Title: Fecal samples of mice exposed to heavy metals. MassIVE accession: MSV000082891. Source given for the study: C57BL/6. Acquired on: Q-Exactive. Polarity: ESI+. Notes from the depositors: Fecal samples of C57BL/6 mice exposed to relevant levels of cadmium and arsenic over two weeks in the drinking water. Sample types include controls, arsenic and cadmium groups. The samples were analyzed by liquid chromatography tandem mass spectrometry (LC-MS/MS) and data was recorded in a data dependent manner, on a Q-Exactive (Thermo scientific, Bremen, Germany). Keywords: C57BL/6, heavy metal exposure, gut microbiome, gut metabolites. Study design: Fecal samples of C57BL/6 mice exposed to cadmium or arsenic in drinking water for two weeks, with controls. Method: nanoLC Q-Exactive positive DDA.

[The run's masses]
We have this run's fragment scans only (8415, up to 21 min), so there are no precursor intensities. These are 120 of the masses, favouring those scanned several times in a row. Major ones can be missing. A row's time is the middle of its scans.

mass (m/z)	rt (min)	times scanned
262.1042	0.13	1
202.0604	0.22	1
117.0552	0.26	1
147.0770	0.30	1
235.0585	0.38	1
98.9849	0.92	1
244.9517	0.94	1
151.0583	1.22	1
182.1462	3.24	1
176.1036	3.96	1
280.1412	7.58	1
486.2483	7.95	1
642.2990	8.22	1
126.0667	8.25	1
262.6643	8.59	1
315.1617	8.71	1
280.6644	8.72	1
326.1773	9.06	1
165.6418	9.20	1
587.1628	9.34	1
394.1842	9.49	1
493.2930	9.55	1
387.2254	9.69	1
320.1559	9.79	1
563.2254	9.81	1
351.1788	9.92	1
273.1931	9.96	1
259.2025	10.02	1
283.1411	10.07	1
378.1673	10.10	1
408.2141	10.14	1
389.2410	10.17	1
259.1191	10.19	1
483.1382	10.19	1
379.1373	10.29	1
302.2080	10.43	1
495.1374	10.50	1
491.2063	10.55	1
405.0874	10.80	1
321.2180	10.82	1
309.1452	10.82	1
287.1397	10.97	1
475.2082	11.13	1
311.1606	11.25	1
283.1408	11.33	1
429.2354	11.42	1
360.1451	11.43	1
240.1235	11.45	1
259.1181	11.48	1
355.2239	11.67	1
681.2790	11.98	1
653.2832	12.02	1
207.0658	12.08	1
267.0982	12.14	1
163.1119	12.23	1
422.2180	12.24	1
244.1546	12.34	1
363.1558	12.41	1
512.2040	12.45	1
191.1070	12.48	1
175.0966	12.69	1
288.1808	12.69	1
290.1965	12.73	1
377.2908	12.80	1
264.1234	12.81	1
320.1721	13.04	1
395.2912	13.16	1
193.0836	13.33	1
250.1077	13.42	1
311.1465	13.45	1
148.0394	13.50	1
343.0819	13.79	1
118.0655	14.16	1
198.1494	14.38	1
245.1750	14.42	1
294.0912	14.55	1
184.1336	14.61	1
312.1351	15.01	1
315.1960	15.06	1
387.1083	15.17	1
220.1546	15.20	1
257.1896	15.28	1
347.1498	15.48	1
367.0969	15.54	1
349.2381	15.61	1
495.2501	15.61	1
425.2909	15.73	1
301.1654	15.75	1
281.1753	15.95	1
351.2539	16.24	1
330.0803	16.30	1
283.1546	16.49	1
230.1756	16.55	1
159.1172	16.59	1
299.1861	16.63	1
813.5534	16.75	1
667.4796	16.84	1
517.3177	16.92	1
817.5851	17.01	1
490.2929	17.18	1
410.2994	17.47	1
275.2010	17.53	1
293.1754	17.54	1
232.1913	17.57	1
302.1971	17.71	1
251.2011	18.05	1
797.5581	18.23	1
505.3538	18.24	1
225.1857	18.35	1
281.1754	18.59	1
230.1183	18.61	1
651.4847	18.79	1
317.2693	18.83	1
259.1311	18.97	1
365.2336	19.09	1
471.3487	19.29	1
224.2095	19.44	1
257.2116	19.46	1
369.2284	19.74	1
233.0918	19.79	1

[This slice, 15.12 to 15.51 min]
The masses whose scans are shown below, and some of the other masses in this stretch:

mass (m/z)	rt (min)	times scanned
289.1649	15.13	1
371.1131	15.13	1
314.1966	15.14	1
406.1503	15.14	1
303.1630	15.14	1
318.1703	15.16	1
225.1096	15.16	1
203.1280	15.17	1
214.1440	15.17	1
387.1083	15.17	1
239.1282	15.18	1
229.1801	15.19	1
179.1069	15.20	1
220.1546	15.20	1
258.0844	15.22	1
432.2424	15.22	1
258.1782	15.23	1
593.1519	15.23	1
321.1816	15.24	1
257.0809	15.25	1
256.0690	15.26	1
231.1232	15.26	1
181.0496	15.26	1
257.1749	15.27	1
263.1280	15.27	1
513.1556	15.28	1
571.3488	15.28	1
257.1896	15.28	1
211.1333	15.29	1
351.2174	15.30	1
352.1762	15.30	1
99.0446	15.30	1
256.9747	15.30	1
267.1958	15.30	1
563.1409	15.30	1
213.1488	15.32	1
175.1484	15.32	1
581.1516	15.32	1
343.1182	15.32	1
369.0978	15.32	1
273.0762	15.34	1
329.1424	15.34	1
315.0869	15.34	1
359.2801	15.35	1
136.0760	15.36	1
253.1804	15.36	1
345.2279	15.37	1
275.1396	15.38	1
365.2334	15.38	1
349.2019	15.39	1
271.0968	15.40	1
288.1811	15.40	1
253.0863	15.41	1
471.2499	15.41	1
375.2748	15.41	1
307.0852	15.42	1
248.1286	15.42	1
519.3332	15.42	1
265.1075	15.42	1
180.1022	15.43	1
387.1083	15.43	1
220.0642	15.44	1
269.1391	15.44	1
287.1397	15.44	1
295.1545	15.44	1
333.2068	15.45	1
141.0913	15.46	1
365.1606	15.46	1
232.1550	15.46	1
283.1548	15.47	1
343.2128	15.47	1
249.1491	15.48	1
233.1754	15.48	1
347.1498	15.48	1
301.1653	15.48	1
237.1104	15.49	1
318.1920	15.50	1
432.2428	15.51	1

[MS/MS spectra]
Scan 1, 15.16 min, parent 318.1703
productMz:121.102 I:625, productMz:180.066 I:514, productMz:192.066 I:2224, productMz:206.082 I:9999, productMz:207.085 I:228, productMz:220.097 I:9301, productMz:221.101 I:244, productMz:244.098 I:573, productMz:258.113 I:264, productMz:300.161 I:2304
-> Ion formula C18H24NO4+; adduct and structure open.
Peak assignments:
  121.102 = C9H13+
  180.066 = C9H10NO3+
  192.066 = C10H10NO3+
  206.082 = C11H12NO3+
  220.097 = C12H14NO3+
  244.098 = C14H14NO3+
  300.161 = C18H22NO3+

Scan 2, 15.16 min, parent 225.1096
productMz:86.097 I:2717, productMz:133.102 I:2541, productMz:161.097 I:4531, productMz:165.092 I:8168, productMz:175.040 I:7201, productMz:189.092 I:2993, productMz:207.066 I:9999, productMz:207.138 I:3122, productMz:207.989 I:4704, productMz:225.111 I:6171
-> Not annotated.

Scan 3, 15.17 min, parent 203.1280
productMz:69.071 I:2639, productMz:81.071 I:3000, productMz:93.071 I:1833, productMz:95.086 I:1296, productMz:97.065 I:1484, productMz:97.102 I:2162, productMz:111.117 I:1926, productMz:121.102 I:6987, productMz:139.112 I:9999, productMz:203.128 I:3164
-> [M+H]+ of Sebacic acid (C10H18O4); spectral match. O=C(O)CCCCCCCCC(=O)O Lipid shorthand: FA 10:1;O2.
Peak assignments:
  69.071 = C5H9+
  81.071 = C6H9+
  93.071 = C7H9+
  95.086 = C7H11+
  97.065 = C6H9O+
  97.102 = C7H13+
  111.117 = C8H15+
  121.102 = C9H13+
  139.112 = C9H15O+
  203.128 = C10H19O4+ precursor

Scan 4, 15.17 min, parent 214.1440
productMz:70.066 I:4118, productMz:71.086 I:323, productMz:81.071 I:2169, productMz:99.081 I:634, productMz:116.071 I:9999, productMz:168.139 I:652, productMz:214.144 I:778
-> C11H20NO3+; most likely C11H19NO3 as [M+H]+. No structure assigned. Likely class: Carboxylic acids and derivatives.
Peak assignments:
  70.066 = C4H8N+
  81.071 = C6H9+
  99.081 = C6H11O+
  116.071 = C5H10NO2+
  168.139 = C10H18NO+
  214.144 = C11H20NO3+ precursor
Candidates for C11H19NO3 [M+H]+, with the chance of each:
  1-(4-methylpentanoyl)pyrrolidine-2-carboxylic acid, CC(C)CCC(=O)N1CCCC1C(=O)O (in silico) (0.11)
  1-hexanoylpyrrolidine-2-carboxylic acid, CCCCCC(=O)N1CCCC1C(=O)O (0.08)
  not listed (0.81)

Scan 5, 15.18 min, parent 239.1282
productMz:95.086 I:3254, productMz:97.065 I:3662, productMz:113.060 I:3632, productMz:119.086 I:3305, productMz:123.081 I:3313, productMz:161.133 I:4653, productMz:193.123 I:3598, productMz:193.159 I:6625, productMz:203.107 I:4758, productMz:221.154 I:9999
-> Ion formula C13H19O4+; adduct and structure open.
Peak assignments:
  95.086 = C7H11+
  97.065 = C6H9O+
  113.060 = C6H9O2+
  119.086 = C9H11+
  123.081 = C8H11O+
  161.133 = C12H17+
  193.123 = C12H17O2+
  203.107 = C13H15O2+

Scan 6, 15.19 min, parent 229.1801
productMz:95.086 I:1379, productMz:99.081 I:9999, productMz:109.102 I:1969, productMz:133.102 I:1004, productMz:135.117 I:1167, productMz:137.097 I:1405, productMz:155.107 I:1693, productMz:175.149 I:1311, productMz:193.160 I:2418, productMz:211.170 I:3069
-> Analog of FA 18:2;O; mass difference -68.0626, -C5H8. 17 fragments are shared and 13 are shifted. Likely C13H24O3, observed as [M+H]+. The link is tentative.
Peak assignments:
  95.086 = C7H11+
  99.081 = C6H11O+
  109.102 = C8H13+
  133.102 = C10H13+
  135.117 = C10H15+
  155.107 = C9H15O2+
  175.149 = C13H19+
  193.160 = C13H21O+
  211.170 = C13H23O2+

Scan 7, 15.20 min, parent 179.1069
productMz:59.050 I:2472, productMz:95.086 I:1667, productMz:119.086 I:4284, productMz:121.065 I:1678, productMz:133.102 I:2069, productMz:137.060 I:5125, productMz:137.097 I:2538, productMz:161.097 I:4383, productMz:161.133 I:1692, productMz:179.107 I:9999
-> C11H15O2+; most likely C11H14O2 as [M+H]+. No structure assigned.
Peak assignments:
  59.050 = C3H7O+
  95.086 = C7H11+
  119.086 = C9H11+
  121.065 = C8H9O+
  133.102 = C10H13+
  137.060 = C8H9O2+
  137.097 = C9H13O+
  161.097 = C11H13O+
  179.107 = C11H15O2+ precursor

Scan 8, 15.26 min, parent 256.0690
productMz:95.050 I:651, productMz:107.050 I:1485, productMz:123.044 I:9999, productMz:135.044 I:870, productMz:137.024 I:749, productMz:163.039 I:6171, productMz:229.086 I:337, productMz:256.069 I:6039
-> By mass alone: 123.044 C7H7O2+, 107.050 C7H7O+, 95.050 C6H7O+.

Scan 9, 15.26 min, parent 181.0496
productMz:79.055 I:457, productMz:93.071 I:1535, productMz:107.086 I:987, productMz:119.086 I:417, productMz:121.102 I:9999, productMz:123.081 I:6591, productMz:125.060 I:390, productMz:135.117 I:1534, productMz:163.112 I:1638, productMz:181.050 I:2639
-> Ion formula C9H9O4+; adduct and structure open. Some main peaks are unassigned, so the spectrum may be mixed.

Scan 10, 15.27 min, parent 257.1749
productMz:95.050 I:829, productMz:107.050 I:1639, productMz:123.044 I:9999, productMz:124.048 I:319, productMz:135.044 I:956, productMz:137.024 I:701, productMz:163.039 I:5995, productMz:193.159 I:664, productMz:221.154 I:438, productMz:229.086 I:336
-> Ion formula probably C14H25O4+.
Peak assignments:
  95.050 = C6H7O+
  107.050 = C7H7O+
  123.044 = C7H7O2+
  135.044 = C8H7O2+
  193.159 = C13H21O+
  221.154 = C14H21O2+

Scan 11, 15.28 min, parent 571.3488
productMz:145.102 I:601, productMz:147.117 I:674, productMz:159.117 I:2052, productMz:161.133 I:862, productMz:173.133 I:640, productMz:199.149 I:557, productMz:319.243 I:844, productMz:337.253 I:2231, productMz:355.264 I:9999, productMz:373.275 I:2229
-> C30H51O10+; most likely C30H50O10 as [M+H]+. No structure assigned. Some main peaks are unassigned, so the spectrum may be mixed.

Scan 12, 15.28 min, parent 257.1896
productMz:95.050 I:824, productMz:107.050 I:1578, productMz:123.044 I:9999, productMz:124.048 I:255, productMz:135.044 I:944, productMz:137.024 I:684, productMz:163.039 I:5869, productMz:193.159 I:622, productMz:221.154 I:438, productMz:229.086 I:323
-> By mass alone: 107.050 C7H7O+, 95.050 C6H7O+.

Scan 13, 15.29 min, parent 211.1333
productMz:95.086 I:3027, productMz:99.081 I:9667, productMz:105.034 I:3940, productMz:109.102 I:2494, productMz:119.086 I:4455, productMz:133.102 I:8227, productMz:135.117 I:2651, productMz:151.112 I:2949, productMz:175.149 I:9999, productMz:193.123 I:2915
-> Ion formula C12H19O3+; adduct and structure open.
Peak assignments:
  95.086 = C7H11+
  99.081 = C6H11O+
  105.034 = C7H5O+
  109.102 = C8H13+
  119.086 = C9H11+
  133.102 = C10H13+
  135.117 = C10H15+
  151.112 = C10H15O+
  193.123 = C12H17O2+

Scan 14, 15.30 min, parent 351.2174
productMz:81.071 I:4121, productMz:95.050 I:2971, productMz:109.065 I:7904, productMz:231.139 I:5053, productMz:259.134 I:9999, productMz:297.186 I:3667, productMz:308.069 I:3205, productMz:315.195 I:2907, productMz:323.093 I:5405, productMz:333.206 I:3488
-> C20H31O5+; most likely C20H30O5 as [M+H]+. No structure assigned.
Peak assignments:
  81.071 = C6H9+
  95.050 = C6H7O+
  109.065 = C7H9O+
  231.139 = C15H19O2+
  297.186 = C20H25O2+

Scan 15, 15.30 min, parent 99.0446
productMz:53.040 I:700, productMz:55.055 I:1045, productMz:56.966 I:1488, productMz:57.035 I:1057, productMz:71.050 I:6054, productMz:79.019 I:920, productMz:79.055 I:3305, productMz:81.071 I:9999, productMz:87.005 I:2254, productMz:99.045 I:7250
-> Ion formula probably C5H7O2+.

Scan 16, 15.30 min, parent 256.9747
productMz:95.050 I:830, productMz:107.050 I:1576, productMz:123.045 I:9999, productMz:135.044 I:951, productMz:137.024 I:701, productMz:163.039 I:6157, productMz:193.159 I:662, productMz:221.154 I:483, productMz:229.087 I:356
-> No confident match or formula.

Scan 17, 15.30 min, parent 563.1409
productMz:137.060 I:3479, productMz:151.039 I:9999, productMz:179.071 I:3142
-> Ion formula probably C26H27O14+.
Peak assignments:
  137.060 = C8H9O2+
  151.039 = C8H7O3+
  179.071 = C10H11O3+

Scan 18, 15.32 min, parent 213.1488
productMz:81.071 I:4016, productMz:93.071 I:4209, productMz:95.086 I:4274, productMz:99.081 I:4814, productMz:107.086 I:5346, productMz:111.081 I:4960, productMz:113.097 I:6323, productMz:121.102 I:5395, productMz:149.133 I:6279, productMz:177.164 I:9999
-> Mass differences fit CH2O2 + H2O to 149.133. By mass alone: 149.133 C11H17+, 121.102 C9H13+, 113.097 C7H13O+, 111.081 C7H11O+, 107.086 C8H11+, 99.081 C6H11O+, 95.086 C7H11+, 93.071 C7H9+, 81.071 C6H9+.

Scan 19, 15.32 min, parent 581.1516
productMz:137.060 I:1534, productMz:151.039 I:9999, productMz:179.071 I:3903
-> Level 4: C26H29O15+.
Peak assignments:
  137.060 = C8H9O2+
  151.039 = C8H7O3+
  179.071 = C10H11O3+

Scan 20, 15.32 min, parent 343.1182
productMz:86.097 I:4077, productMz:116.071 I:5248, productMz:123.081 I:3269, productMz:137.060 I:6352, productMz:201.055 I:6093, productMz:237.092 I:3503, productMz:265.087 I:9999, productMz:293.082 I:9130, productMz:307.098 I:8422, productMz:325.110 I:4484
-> Mass differences fit 2 H2O to 307.098. By mass alone: 123.081 C8H11O+, 116.071 C5H10NO2+, 86.097 C5H12N+. Commonly read as 86.097 (leucine or isoleucine immonium), though other structures fit.

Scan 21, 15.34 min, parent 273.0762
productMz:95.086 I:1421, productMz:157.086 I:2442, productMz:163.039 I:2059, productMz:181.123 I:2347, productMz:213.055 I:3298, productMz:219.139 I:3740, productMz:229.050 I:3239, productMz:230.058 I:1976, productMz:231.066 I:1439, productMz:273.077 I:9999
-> Ion formula C15H13O5+; adduct and structure open.

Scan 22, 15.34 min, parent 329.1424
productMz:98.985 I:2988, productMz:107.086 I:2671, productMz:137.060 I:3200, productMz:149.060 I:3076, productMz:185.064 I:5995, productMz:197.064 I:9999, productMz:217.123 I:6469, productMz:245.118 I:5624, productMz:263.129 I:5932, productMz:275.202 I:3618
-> C16H25O5S+; most likely C16H24O5S as [M+H]+. No structure assigned.
Peak assignments:
  107.086 = C8H11+
  137.060 = C8H9O2+
  149.060 = C9H9O2+
  185.064 = C9H13O2S+
  197.064 = C10H13O2S+
  217.123 = C14H17O2+
  245.118 = C15H17O3+
  263.129 = C15H19O4+

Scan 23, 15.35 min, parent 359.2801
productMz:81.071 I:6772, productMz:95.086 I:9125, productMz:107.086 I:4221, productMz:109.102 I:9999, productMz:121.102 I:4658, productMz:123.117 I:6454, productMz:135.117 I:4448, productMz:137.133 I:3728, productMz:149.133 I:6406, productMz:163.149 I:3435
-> By mass alone: 149.133 C11H17+, 137.133 C10H17+, 135.117 C10H15+, 123.117 C9H15+, 121.102 C9H13+, 109.102 C8H13+, 107.086 C8H11+, 95.086 C7H11+, 81.071 C6H9+.

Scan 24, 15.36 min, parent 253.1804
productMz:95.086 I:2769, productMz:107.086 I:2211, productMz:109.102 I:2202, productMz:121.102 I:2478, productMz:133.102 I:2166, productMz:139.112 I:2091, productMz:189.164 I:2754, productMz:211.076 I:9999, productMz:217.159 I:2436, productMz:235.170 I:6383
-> C15H25O3+; most likely C15H24O3 as [M+H]+. No structure assigned.
Peak assignments:
  95.086 = C7H11+
  107.086 = C8H11+
  109.102 = C8H13+
  121.102 = C9H13+
  133.102 = C10H13+
  139.112 = C9H15O+
  189.164 = C14H21+
  217.159 = C15H21O+
  235.170 = C15H23O2+

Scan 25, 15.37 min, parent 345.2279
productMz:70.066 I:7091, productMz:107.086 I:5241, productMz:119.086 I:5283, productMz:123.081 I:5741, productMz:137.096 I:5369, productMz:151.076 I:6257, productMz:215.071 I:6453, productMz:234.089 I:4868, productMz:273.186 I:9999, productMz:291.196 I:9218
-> Mass differences fit 3 H2O to 291.196. By mass alone: 123.081 C8H11O+, 119.086 C9H11+, 107.086 C8H11+, 70.066 C4H8N+. Commonly read as 70.066 (proline immonium), though other structures fit.

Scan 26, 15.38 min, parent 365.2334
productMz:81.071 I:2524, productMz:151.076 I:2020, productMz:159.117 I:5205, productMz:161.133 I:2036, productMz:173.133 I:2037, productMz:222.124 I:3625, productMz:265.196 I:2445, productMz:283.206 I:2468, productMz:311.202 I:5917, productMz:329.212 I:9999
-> C21H33O5+; most likely C21H32O5 as [M+H]+. No structure assigned.
Peak assignments:
  81.071 = C6H9+
  151.076 = C9H11O2+
  159.117 = C12H15+
  161.133 = C12H17+
  173.133 = C13H17+
  265.196 = C20H25+
  283.206 = C20H27O+
  311.202 = C21H27O2+
  329.212 = C21H29O3+
Candidates for C21H32O5 [M+H]+, with the chance of each:
  3a,11b,21-Trihydroxy-20-oxo-5b-pregnan-18-al, CC12CCC(O)CC1CCC1C2C(O)CC2(C=O)C(C(=O)CO)CCC12 (0.11)
  Tetrahydrocortisone, CC12CCC(O)CC1CCC1C2C(=O)CC2(C)C1CCC2(O)C(=O)CO (0.04)
  not listed (0.85)

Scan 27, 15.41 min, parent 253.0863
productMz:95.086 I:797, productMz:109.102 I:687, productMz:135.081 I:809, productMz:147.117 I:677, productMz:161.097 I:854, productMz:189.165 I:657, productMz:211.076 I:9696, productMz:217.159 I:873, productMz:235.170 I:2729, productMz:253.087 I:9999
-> Ion formula probably C16H13O3+. Another ion of the same compound would help confirm this.
Peak assignments:
  211.076 = C14H11O2+
  253.087 = C16H13O3+ precursor

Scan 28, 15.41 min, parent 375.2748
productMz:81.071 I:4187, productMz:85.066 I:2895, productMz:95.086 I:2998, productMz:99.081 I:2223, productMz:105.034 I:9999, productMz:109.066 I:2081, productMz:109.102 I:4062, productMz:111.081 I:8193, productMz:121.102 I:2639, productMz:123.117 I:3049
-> Ion formula probably C20H39O6+.
Peak assignments:
  81.071 = C6H9+
  85.066 = C5H9O+
  95.086 = C7H11+
  99.081 = C6H11O+
  105.034 = C7H5O+
  109.066 = C7H9O+
  109.102 = C8H13+
  111.081 = C7H11O+
  121.102 = C9H13+
  123.117 = C9H15+

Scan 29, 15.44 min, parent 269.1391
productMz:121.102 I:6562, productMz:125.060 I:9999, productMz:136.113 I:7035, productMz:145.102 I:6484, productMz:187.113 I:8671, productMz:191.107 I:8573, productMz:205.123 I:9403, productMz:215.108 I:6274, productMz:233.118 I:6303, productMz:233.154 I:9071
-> C14H21O5+; most likely C14H20O5 as [M+H]+. No structure assigned.
Peak assignments:
  121.102 = C9H13+
  125.060 = C7H9O2+
  145.102 = C11H13+
  187.113 = C13H15O+
  191.107 = C12H15O2+
  205.123 = C13H17O2+
  215.108 = C14H15O2+
  233.118 = C14H17O3+

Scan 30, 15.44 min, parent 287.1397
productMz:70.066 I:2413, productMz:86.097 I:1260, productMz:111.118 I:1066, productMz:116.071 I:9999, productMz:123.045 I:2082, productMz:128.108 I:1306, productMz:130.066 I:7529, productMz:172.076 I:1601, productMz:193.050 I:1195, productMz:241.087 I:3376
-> Tentatively 1-[3-(1H-indol-3-yl)propanoyl]pyrrolidine-2-carboxylic acid, O=C(O)C1CCCN1C(=O)CCc1c[nH]c2ccccc12 (C16H18N2O3, [M+H]+).
Peak assignments:
  70.066 = C4H8N+
  86.097 = C5H12N+
  111.118 = C8H15+
  116.071 = C5H10NO2+
  123.045 = C7H7O2+
  128.108 = C7H14NO+
  130.066 = C9H8N+
  172.076 = C11H10NO+
  241.087 = C15H13O3+
Candidates for C16H18N2O3 [M+H]+, with the chance of each:
  1-[3-(1H-indol-3-yl)propanoyl]pyrrolidine-2-carboxylic acid, O=C(O)C1CCCN1C(=O)CCc1c[nH]c2ccccc12 (0.59)
  not listed (0.41)

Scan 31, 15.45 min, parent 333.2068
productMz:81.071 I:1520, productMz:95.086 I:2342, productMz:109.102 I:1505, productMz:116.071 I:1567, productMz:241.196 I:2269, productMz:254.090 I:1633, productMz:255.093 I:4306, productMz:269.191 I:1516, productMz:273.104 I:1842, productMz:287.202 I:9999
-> C20H29O4+; most likely C20H28O4 as [M+H]+. No structure assigned.
Peak assignments:
  81.071 = C6H9+
  95.086 = C7H11+
  109.102 = C8H13+
  241.196 = C18H25+
  269.191 = C19H25O+
  287.202 = C19H27O2+
Candidates for C20H28O4 [M+H]+, with the chance of each:
  Gibberellin A12, C=C1CC23CC1CCC2C1(C)CCCC(C)(C(=O)O)C1C3C(=O)O (0.09)
  pinusolidic acid, C=C1CCC2C(C)(C(=O)O)CCCC2(C)C1CCC1=CCOC1=O (0.03)
  not listed (0.88)

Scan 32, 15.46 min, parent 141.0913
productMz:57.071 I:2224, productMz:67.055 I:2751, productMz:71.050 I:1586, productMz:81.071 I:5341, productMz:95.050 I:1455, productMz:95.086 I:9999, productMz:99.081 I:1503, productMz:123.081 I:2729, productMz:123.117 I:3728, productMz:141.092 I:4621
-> C8H13O2+; most likely C8H12O2 as [M+H]+. No structure assigned.
Peak assignments:
  57.071 = C4H9+
  67.055 = C5H7+
  71.050 = C4H7O+
  81.071 = C6H9+
  95.050 = C6H7O+
  95.086 = C7H11+
  99.081 = C6H11O+
  123.081 = C8H11O+
  141.092 = C8H13O2+ precursor

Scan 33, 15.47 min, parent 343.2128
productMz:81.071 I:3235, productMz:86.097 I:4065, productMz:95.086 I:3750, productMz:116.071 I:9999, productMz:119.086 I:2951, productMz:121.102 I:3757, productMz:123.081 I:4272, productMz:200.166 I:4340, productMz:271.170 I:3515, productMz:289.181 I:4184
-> Formula candidates: C19H27N4O2+ 0.09. Mass differences fit 3 H2O to 289.181. By mass alone: 123.081 C8H11O+, 121.102 C9H13+, 119.086 C9H11+, 116.071 C5H10NO2+, 95.086 C7H11+, 86.097 C5H12N+, 81.071 C6H9+. Commonly read as 86.097 (leucine or isoleucine immonium), though other structures fit.

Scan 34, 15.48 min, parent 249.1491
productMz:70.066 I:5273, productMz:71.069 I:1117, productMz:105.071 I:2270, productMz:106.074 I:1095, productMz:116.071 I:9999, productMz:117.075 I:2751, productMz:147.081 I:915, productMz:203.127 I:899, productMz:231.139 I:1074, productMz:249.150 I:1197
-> Mass differences fit H2O to 231.139. By mass alone: 105.071 C8H9+, 70.066 C4H8N+. Commonly read as 70.066 (proline immonium), though other structures fit.

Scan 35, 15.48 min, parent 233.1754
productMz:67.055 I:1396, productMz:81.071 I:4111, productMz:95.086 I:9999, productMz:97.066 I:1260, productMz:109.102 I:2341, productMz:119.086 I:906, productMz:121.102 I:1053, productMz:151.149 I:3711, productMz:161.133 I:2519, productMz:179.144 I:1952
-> C12H25O4+; most likely C12H24O4 as [M+H]+. No structure assigned.
Peak assignments:
  67.055 = C5H7+
  81.071 = C6H9+
  95.086 = C7H11+
  97.066 = C6H9O+
  109.102 = C8H13+
  119.086 = C9H11+
  121.102 = C9H13+
  151.149 = C11H19+
  161.133 = C12H17+
  179.144 = C12H19O+

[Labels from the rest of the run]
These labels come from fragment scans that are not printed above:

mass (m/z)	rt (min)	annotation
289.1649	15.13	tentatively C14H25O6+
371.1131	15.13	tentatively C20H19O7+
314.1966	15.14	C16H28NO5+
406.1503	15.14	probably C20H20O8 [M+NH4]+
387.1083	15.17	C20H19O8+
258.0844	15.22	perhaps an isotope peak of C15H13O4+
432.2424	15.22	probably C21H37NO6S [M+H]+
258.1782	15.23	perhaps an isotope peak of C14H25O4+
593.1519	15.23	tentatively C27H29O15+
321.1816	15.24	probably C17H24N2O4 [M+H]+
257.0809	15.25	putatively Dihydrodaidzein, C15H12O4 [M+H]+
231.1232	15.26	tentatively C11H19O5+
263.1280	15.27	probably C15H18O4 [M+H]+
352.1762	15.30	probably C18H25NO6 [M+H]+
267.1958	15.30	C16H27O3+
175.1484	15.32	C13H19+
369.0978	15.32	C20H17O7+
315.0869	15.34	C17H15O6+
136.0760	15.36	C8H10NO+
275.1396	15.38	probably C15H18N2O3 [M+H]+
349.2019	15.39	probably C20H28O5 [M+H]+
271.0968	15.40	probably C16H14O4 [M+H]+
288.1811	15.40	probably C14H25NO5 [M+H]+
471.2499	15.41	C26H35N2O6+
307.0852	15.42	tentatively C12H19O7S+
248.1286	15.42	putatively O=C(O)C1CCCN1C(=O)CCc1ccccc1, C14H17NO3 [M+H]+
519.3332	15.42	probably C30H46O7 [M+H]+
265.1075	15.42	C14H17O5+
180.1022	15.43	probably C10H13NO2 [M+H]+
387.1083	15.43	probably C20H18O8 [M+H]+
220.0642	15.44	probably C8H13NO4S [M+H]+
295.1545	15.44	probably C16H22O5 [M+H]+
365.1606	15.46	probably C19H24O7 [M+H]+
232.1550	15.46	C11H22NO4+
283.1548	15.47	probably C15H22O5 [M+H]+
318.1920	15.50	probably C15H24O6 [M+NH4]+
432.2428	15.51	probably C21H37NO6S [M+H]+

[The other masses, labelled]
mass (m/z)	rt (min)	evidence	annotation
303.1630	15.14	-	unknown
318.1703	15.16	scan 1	C18H24NO4+
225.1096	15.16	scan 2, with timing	probably [M+Na]+ of the molecule that gives 203.1280 (putatively Sebacic acid)
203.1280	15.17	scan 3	putatively Sebacic acid, C10H18O4 [M+H]+
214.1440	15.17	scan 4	probably C11H19NO3 [M+H]+
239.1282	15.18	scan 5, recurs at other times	C13H19O4+ (perhaps background, or a peak's tail)
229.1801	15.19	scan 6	probably C13H24O3 [M+H]+
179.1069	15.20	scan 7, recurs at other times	probably C11H14O2 [M+H]+ (perhaps background, or a peak's tail)
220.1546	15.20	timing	probably [M+NH4]+ of the molecule that gives 203.1280 (putatively Sebacic acid)
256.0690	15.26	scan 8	unknown
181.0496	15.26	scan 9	probably C9H9O4+ (the spectrum may be mixed)
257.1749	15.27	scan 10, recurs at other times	tentatively C14H25O4+ (perhaps background, or a peak's tail)
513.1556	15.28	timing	probably [2M+H]+ of the molecule that gives 257.0809 (putatively Dihydrodaidzein)
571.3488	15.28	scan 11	probably C30H50O10 [M+H]+ (the spectrum may be mixed)
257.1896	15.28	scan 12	unknown
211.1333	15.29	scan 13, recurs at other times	C12H19O3+ (perhaps background, or a peak's tail)
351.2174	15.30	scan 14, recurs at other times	probably C20H30O5 [M+H]+ (perhaps background, or a peak's tail)
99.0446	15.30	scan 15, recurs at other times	tentatively C5H7O2+ (perhaps background, or a peak's tail)
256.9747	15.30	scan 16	unknown
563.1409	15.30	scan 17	tentatively C26H27O14+
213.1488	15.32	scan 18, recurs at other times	unknown (perhaps background, or a peak's tail)
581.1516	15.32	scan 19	C26H29O15+
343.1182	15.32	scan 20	unknown
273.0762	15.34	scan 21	probably C15H13O5+
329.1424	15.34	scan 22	probably C16H24O5S [M+H]+
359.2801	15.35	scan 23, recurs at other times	unknown (perhaps background, or a peak's tail)
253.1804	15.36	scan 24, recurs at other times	probably C15H24O3 [M+H]+ (perhaps background, or a peak's tail)
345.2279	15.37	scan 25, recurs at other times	unknown (perhaps background, or a peak's tail)
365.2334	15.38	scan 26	probably C21H32O5 [M+H]+
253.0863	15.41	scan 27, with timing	probably [M+H-H2O]+ of the molecule that gives 271.0968 (C16H14O4)
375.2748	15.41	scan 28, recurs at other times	tentatively C20H39O6+ (perhaps background, or a peak's tail)
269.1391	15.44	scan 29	probably C14H20O5 [M+H]+
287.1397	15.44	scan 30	tentatively 1-[3-(1H-indol-3-yl)propanoyl]pyrrolidine-2-carboxylic acid, C16H18N2O3 [M+H]+
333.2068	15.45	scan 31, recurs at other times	probably C20H28O4 [M+H]+ (perhaps background, or a peak's tail)
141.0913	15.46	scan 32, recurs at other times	probably C8H12O2 [M+H]+ (perhaps background, or a peak's tail)
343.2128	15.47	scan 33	unknown
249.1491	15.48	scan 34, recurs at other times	unknown (perhaps background, or a peak's tail)
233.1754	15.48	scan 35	probably C12H24O4 [M+H]+
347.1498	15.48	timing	probably [M+H-H2O]+ of the molecule that gives 365.1606 (C19H24O7)
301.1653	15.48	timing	probably [M+H]+ of the molecule that gives 318.1920 (C15H24O6)
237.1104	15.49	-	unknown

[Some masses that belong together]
- At 15.17 min, 3 masses probably come from one molecule, putatively Sebacic acid (C10H18O4): 203.1280 [M+H]+, 225.1096 [M+Na]+ and 220.1546 [M+NH4]+.
- At 15.25 min, 2 masses probably come from one molecule, putatively Dihydrodaidzein (C15H12O4): 257.0809 [M+H]+ and 513.1556 [2M+H]+.
- At 15.40 min, 2 masses probably come from one molecule, C16H14O4: 271.0968 [M+H]+ and 253.0863 [M+H-H2O]+.
- At 15.46 min, 2 masses probably come from one molecule, C19H24O7: 365.1606 [M+H]+ and 347.1498 [M+H-H2O]+.
- At 15.50 min, 2 masses probably come from one molecule, C15H24O6: 318.1920 [M+NH4]+ and 301.1653 [M+H]+.